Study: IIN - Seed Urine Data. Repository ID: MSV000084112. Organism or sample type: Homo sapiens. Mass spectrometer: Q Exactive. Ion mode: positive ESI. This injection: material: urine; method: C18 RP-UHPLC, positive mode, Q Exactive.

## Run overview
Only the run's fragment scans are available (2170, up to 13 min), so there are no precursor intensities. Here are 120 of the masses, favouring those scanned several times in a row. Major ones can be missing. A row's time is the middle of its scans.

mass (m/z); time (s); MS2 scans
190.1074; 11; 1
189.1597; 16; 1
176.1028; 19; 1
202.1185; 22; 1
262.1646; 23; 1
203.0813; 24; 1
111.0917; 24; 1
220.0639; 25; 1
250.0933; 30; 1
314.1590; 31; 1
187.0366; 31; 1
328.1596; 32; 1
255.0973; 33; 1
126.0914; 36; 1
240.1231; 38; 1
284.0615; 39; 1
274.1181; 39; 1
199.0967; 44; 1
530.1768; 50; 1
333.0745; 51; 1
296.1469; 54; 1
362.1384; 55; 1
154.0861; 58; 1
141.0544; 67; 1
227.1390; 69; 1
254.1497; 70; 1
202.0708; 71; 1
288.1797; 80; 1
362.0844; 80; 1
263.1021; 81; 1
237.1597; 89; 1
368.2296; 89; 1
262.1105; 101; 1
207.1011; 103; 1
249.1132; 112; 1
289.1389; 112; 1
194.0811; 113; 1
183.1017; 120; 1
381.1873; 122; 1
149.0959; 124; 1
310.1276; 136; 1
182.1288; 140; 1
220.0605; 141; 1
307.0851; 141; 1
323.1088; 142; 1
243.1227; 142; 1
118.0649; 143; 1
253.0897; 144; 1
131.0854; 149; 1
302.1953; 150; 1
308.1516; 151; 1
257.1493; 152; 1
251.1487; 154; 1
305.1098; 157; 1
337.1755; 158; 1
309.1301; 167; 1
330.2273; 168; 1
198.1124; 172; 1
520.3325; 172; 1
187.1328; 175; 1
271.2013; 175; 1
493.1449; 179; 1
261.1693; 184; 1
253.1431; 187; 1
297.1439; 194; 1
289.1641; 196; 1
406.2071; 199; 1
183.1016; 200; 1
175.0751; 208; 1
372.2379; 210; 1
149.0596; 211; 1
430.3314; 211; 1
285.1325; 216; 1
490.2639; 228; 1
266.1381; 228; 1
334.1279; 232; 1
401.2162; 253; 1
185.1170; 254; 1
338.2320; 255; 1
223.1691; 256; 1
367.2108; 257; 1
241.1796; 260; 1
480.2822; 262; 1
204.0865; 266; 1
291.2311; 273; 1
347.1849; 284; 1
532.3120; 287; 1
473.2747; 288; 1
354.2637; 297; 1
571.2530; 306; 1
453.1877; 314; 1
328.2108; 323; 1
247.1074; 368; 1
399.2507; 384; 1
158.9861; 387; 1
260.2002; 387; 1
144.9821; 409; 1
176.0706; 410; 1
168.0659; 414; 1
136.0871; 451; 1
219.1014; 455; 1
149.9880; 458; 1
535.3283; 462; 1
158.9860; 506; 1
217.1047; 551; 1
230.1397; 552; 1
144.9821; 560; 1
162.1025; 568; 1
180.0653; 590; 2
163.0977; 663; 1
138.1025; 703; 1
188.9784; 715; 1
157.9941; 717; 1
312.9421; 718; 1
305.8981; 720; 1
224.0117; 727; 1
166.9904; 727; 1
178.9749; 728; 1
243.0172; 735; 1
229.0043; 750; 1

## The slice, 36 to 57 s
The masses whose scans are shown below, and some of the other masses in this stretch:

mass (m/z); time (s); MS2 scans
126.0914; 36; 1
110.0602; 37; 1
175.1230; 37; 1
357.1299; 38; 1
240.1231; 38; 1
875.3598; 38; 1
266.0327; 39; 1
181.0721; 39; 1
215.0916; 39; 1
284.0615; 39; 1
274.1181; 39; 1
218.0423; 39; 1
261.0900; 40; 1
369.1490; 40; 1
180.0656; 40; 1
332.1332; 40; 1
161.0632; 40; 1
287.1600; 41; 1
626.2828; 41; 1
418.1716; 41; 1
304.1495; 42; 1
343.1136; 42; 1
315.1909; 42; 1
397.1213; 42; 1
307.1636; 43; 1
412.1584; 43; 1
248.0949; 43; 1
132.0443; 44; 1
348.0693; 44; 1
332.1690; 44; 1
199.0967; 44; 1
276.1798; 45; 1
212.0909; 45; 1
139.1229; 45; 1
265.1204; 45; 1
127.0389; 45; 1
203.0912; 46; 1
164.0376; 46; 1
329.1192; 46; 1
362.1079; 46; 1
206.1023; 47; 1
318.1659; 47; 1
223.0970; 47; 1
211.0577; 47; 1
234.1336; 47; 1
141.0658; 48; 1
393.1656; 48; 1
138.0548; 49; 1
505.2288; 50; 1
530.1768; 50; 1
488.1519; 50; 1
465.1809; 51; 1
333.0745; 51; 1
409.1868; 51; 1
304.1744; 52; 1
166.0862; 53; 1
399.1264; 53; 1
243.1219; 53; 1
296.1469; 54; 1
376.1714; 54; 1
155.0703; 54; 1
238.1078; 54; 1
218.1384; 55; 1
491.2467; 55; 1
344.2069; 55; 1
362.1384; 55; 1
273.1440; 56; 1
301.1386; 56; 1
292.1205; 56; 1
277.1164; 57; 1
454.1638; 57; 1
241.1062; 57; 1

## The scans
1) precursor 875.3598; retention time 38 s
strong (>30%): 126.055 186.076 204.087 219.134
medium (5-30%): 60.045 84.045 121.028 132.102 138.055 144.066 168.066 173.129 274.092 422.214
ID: Best ion formula, uncertain: C34H59N4O22+. Confidence 0.68.

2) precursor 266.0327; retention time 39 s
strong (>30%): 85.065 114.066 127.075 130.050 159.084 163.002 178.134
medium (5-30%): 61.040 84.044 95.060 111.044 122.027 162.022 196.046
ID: Best ion formula, uncertain: C8H12NO7S+. Confidence 0.65.

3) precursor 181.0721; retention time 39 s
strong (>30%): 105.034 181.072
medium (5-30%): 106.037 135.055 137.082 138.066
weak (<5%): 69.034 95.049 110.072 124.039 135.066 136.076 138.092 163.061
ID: Ion formula C7H9N4O2+; adduct and structure open.

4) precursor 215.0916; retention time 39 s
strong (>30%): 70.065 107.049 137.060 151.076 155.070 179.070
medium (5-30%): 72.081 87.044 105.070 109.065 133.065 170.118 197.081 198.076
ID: Neutral losses: H2O to 197.081, 2 H2O to 179.070, C2H4O2 to 155.070, CH2O2 + H2O to 151.076. Fragments with one fitting formula: 155.070 C8H11O3+, 109.065 C7H9O+, 87.044 C4H7O2+, 72.081 C4H10N+, 70.065 C4H8N+.

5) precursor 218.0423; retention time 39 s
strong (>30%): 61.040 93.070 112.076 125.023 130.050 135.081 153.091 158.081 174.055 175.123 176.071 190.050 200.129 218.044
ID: Best ion formula, uncertain: C9H9NNaO4+. Another ion of the same compound would help confirm this. Much of the strong signal is not assigned to this ion.

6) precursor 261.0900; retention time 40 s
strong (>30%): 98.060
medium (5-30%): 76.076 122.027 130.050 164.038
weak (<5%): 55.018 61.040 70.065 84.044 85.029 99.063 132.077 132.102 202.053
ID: Likely formula C10H16N2O4S ([M+H]+, ion C10H17N2O4S+). Confidence 0.79. Class: Carboxylic acids and derivatives.

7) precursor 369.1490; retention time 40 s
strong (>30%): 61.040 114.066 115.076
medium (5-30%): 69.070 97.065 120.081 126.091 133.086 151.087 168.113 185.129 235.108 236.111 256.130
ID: Fragments with one fitting formula: 133.086 C6H13O3+, 126.091 C7H12NO+, 120.081 C8H10N+, 115.076 C6H11O2+, 69.070 C5H9+.

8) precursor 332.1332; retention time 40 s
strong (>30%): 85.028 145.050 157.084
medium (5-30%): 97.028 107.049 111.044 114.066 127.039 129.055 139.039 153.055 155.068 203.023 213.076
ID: Neutral losses: C8H13NO5 to 129.055. [M+NH4]+ of C14H18O8; a weak lead is O=C(O)Cc1ccc(OC2OC(CO)C(O)C(O)C2O)cc1 or something close to it. Confidence 0.51.
Possible structures for C14H18O8 [M+NH4]+ (probability):
  O=C(O)Cc1ccc(OC2OC(CO)C(O)C(O)C2O)cc1: 0.10
  none of these: 0.90

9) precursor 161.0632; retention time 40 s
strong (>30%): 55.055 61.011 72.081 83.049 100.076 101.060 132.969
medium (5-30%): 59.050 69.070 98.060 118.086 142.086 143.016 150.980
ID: Ion formula C7H13O2S+; adduct and structure open. Another ion of the same compound would help confirm this.

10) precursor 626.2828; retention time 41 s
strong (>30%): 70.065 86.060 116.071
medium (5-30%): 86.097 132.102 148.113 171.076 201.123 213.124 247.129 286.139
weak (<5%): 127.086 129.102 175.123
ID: Fragments with one fitting formula: 171.076 C7H11N2O3+, 148.113 C10H14N+, 116.071 C5H10NO2+, 86.060 C4H8NO+, 70.065 C4H8N+.

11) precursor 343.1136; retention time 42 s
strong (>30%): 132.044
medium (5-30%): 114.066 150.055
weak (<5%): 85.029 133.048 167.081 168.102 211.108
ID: Likely formula C14H15NO8 ([M+NH4]+, ion C14H19N2O8+). Confidence 0.84. Class: Organooxygen compounds.
Possible structures for C14H15NO8 [M+NH4]+ (probability):
  O=C1Nc2ccccc2C1OC1OC(C(=O)O)C(O)C(O)C1O (in silico): 0.15
  none of these: 0.85

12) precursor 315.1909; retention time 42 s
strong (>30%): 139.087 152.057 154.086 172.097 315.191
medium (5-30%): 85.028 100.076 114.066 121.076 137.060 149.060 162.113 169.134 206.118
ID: Neutral losses: C6H10O4 to 169.134. Best ion formula, uncertain: C15H27N2O5+. Another ion of the same compound would help confirm this. Confidence 0.51.

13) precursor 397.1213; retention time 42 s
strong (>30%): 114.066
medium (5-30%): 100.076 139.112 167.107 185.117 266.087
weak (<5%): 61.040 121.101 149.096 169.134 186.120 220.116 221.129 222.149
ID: Fragments with one fitting formula: 139.112 C9H15O+, 100.076 C5H10NO+.

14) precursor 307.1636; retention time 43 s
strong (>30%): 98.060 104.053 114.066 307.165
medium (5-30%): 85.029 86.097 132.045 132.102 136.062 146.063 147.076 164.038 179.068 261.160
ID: Best ion formula, uncertain: C16H23N2O4+. This scan alone may not settle the call. Confidence 0.55.

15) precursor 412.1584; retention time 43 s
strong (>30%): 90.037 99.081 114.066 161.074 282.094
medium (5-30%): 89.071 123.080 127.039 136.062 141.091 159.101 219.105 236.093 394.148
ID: Neutral losses: H2O to 394.148. Fragments with one fitting formula: 141.091 C8H13O2+, 99.081 C6H11O+, 89.071 C3H9N2O+.

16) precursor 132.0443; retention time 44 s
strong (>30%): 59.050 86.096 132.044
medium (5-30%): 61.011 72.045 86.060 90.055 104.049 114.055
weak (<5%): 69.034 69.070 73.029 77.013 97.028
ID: Neutral losses: CO to 104.049. Ion formula C8H6NO+; adduct and structure open. Another ion of the same compound would help confirm this.

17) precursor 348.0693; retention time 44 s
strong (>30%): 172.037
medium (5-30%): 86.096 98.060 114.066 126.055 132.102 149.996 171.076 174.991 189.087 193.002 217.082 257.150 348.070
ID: Comes out with scan 11, and together they fit one molecule, C14H15NO8, as [M+NH4]+ there and [M+Na]+ here. That would make the ion C14H15NNaO8+.

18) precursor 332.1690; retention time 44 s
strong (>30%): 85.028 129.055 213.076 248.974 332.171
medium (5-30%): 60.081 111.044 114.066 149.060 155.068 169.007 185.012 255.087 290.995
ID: Likely formula C15H25NO7 ([M+H]+, ion C15H26NO7+). Confidence 0.79.

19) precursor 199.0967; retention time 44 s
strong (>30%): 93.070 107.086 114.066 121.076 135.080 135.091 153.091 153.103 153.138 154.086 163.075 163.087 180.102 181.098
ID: Neutral losses: 2 H2O to 163.075, CH2O2 to 153.091, CH2O2 + H2O to 135.080. Fragments with one fitting formula: 153.103 C8H13N2O+, 135.091 C8H11N2+, 121.076 C7H9N2+, 107.086 C8H11+, 93.070 C7H9+.

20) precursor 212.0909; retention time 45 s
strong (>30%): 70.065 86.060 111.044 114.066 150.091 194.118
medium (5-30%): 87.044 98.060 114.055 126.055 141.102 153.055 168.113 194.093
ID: Best ion formula, uncertain: C10H14NO4+. Confidence 0.77.

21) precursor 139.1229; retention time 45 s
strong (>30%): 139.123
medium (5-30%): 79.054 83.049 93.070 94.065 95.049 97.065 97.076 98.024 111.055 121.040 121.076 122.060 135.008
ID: Neutral losses: C3H6 to 97.076, C2H7N to 94.065. Best ion formula, uncertain: C8H15N2+. This spectrum alone may not be enough to confirm it.

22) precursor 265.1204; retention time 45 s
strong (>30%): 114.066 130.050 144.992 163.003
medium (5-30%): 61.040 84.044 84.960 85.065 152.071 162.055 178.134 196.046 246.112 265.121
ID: Fragments with one fitting formula: 152.071 C8H10NO2+, 130.050 C5H8NO3+, 85.065 C5H9O+, 84.044 C4H6NO+.

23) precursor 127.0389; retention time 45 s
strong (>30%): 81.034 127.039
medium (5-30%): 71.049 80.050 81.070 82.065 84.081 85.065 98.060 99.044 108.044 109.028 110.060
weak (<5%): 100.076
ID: Neutral losses: H2O to 109.028, CO to 99.044, CH2O2 to 81.034. Fragments with one fitting formula: 81.034 C5H5O+, 71.049 C4H7O+.

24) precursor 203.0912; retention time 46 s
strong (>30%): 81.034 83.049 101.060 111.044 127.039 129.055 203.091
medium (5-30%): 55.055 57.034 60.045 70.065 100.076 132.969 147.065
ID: Neutral losses: C6H10O4 to 57.034. Fragments with one fitting formula: 127.039 C6H7O3+, 111.044 C6H7O2+, 101.060 C5H9O2+, 83.049 C5H7O+, 81.034 C5H5O+.

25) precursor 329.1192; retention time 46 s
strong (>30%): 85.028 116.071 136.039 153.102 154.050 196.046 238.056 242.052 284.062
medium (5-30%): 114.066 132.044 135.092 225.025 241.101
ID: Neutral losses: C2H7N to 284.062, C3H9NO2 to 238.056. Fragments with one fitting formula: 116.071 C5H10NO2+, 85.028 C4H5O2+.

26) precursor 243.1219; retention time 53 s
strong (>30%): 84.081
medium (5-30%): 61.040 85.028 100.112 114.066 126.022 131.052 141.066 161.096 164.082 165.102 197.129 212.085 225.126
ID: Fragments with one fitting formula: 165.102 C9H13N2O+, 100.112 C6H14N+, 85.028 C4H5O2+, 84.081 C5H10N+.

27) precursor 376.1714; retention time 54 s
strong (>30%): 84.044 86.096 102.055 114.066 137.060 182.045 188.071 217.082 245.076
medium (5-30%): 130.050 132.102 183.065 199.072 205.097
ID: [M+H]+ of C15H25N3O8; a weak lead is Leu-Asp-Glu, CC(C)CC(N)C(=O)NC(CC(=O)O)C(=O)NC(CCC(=O)O)C(=O)O or something close to it. Confidence 0.51. Class: Polypeptides.

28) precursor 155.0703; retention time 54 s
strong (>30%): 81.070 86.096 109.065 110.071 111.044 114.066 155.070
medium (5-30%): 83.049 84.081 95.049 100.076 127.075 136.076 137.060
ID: Neutral losses: H2O to 137.060, CO to 127.075, CH2O2 to 109.065, C2H2O3 to 81.070. Fragments with one fitting formula: 109.065 C7H9O+, 95.049 C6H7O+, 83.049 C5H7O+, 81.070 C6H9+.

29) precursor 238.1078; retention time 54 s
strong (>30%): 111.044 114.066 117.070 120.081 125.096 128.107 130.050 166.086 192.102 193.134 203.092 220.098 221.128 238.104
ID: Neutral losses: H2O to 220.098, CH2O2 to 192.102. Fragments with one fitting formula: 130.050 C5H8NO3+, 128.107 C7H14NO+, 120.081 C8H10N+, 117.070 C9H9+.

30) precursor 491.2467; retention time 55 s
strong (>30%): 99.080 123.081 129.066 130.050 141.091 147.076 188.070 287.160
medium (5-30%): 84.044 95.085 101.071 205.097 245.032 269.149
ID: Likely formula C24H34N4O7 ([M+H]+, ion C24H35N4O7+). Confidence 0.80. Class: Carboxylic acids and derivatives.

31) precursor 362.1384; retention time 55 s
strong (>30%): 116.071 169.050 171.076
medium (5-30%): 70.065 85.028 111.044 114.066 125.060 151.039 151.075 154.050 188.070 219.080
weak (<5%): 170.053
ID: [M+H]+ of C14H23N3O6S; a weak lead is Asp-Met-Pro, CSCCC(NC(=O)C(N)CC(=O)O)C(=O)N1CCCC1C(=O)O or something close to it. Confidence 0.53. Class: Carboxylic acids and derivatives.

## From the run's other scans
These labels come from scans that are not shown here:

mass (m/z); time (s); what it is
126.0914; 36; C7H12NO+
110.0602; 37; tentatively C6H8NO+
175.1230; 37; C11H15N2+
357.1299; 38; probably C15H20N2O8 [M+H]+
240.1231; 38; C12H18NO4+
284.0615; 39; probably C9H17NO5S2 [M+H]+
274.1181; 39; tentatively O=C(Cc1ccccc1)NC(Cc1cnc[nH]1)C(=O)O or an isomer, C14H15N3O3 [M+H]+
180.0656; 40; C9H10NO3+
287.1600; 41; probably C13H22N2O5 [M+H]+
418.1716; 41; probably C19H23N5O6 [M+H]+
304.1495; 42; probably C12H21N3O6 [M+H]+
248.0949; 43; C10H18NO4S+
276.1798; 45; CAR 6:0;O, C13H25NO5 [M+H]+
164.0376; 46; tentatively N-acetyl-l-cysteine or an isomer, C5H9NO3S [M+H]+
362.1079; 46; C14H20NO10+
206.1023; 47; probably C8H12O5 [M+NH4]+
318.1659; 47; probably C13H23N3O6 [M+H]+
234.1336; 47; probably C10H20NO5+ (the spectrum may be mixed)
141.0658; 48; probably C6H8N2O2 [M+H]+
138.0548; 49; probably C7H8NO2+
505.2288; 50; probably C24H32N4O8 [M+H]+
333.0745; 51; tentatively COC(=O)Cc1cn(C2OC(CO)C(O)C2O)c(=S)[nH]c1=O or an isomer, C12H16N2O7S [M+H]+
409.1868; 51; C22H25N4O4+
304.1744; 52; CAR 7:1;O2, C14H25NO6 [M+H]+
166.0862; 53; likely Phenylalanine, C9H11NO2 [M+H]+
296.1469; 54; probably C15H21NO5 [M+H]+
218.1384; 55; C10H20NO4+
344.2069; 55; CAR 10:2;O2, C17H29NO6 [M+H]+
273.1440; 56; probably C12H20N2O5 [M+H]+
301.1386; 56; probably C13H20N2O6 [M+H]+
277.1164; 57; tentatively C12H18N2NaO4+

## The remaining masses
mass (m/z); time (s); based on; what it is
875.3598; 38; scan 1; tentatively C34H59N4O22+
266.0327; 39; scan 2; tentatively C8H12NO7S+
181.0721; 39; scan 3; probably C7H9N4O2+
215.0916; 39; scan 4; unknown
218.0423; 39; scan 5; tentatively C9H9NNaO4+ (the spectrum may be mixed)
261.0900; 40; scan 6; probably C10H16N2O4S [M+H]+
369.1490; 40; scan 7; unknown
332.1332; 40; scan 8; tentatively O=C(O)Cc1ccc(OC2OC(CO)C(O)C(O)C2O)cc1 or an isomer, C14H18O8 [M+NH4]+
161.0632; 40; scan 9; probably C7H13O2S+
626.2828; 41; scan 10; unknown
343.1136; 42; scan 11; probably C14H15NO8 [M+NH4]+
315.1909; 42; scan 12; tentatively C15H27N2O5+
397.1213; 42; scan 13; unknown
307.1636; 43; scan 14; tentatively C16H23N2O4+
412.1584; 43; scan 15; unknown
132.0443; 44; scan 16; probably C8H6NO+
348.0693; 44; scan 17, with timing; probably [M+Na]+ of the molecule that gives 343.1136 (C14H15NO8)
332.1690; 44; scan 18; probably C15H25NO7 [M+H]+
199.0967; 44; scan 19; unknown
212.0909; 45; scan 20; tentatively C10H14NO4+
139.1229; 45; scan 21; tentatively C8H15N2+
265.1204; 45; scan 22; unknown
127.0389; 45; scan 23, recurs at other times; unknown (perhaps background, or a peak's tail)
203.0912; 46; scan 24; unknown
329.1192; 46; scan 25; unknown
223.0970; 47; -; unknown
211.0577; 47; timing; probably [M+Na]+ of the molecule that gives 206.1023 (C8H12O5)
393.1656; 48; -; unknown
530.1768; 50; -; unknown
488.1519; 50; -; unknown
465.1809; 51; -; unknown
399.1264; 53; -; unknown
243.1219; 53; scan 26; unknown
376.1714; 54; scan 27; tentatively Leu-Asp-Glu or an isomer, C15H25N3O8 [M+H]+
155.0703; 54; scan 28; unknown
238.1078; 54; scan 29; unknown
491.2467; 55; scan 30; probably C24H34N4O7 [M+H]+
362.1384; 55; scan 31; tentatively Asp-Met-Pro or an isomer, C14H23N3O6S [M+H]+
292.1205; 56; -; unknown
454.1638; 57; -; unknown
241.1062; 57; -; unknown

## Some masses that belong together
- At 42 s, 2 masses probably come from one molecule, C14H15NO8: 343.1136 [M+NH4]+ and 348.0693 [M+Na]+.
- At 47 s, 2 masses probably come from one molecule, C8H12O5: 206.1023 [M+NH4]+ and 211.0577 [M+Na]+.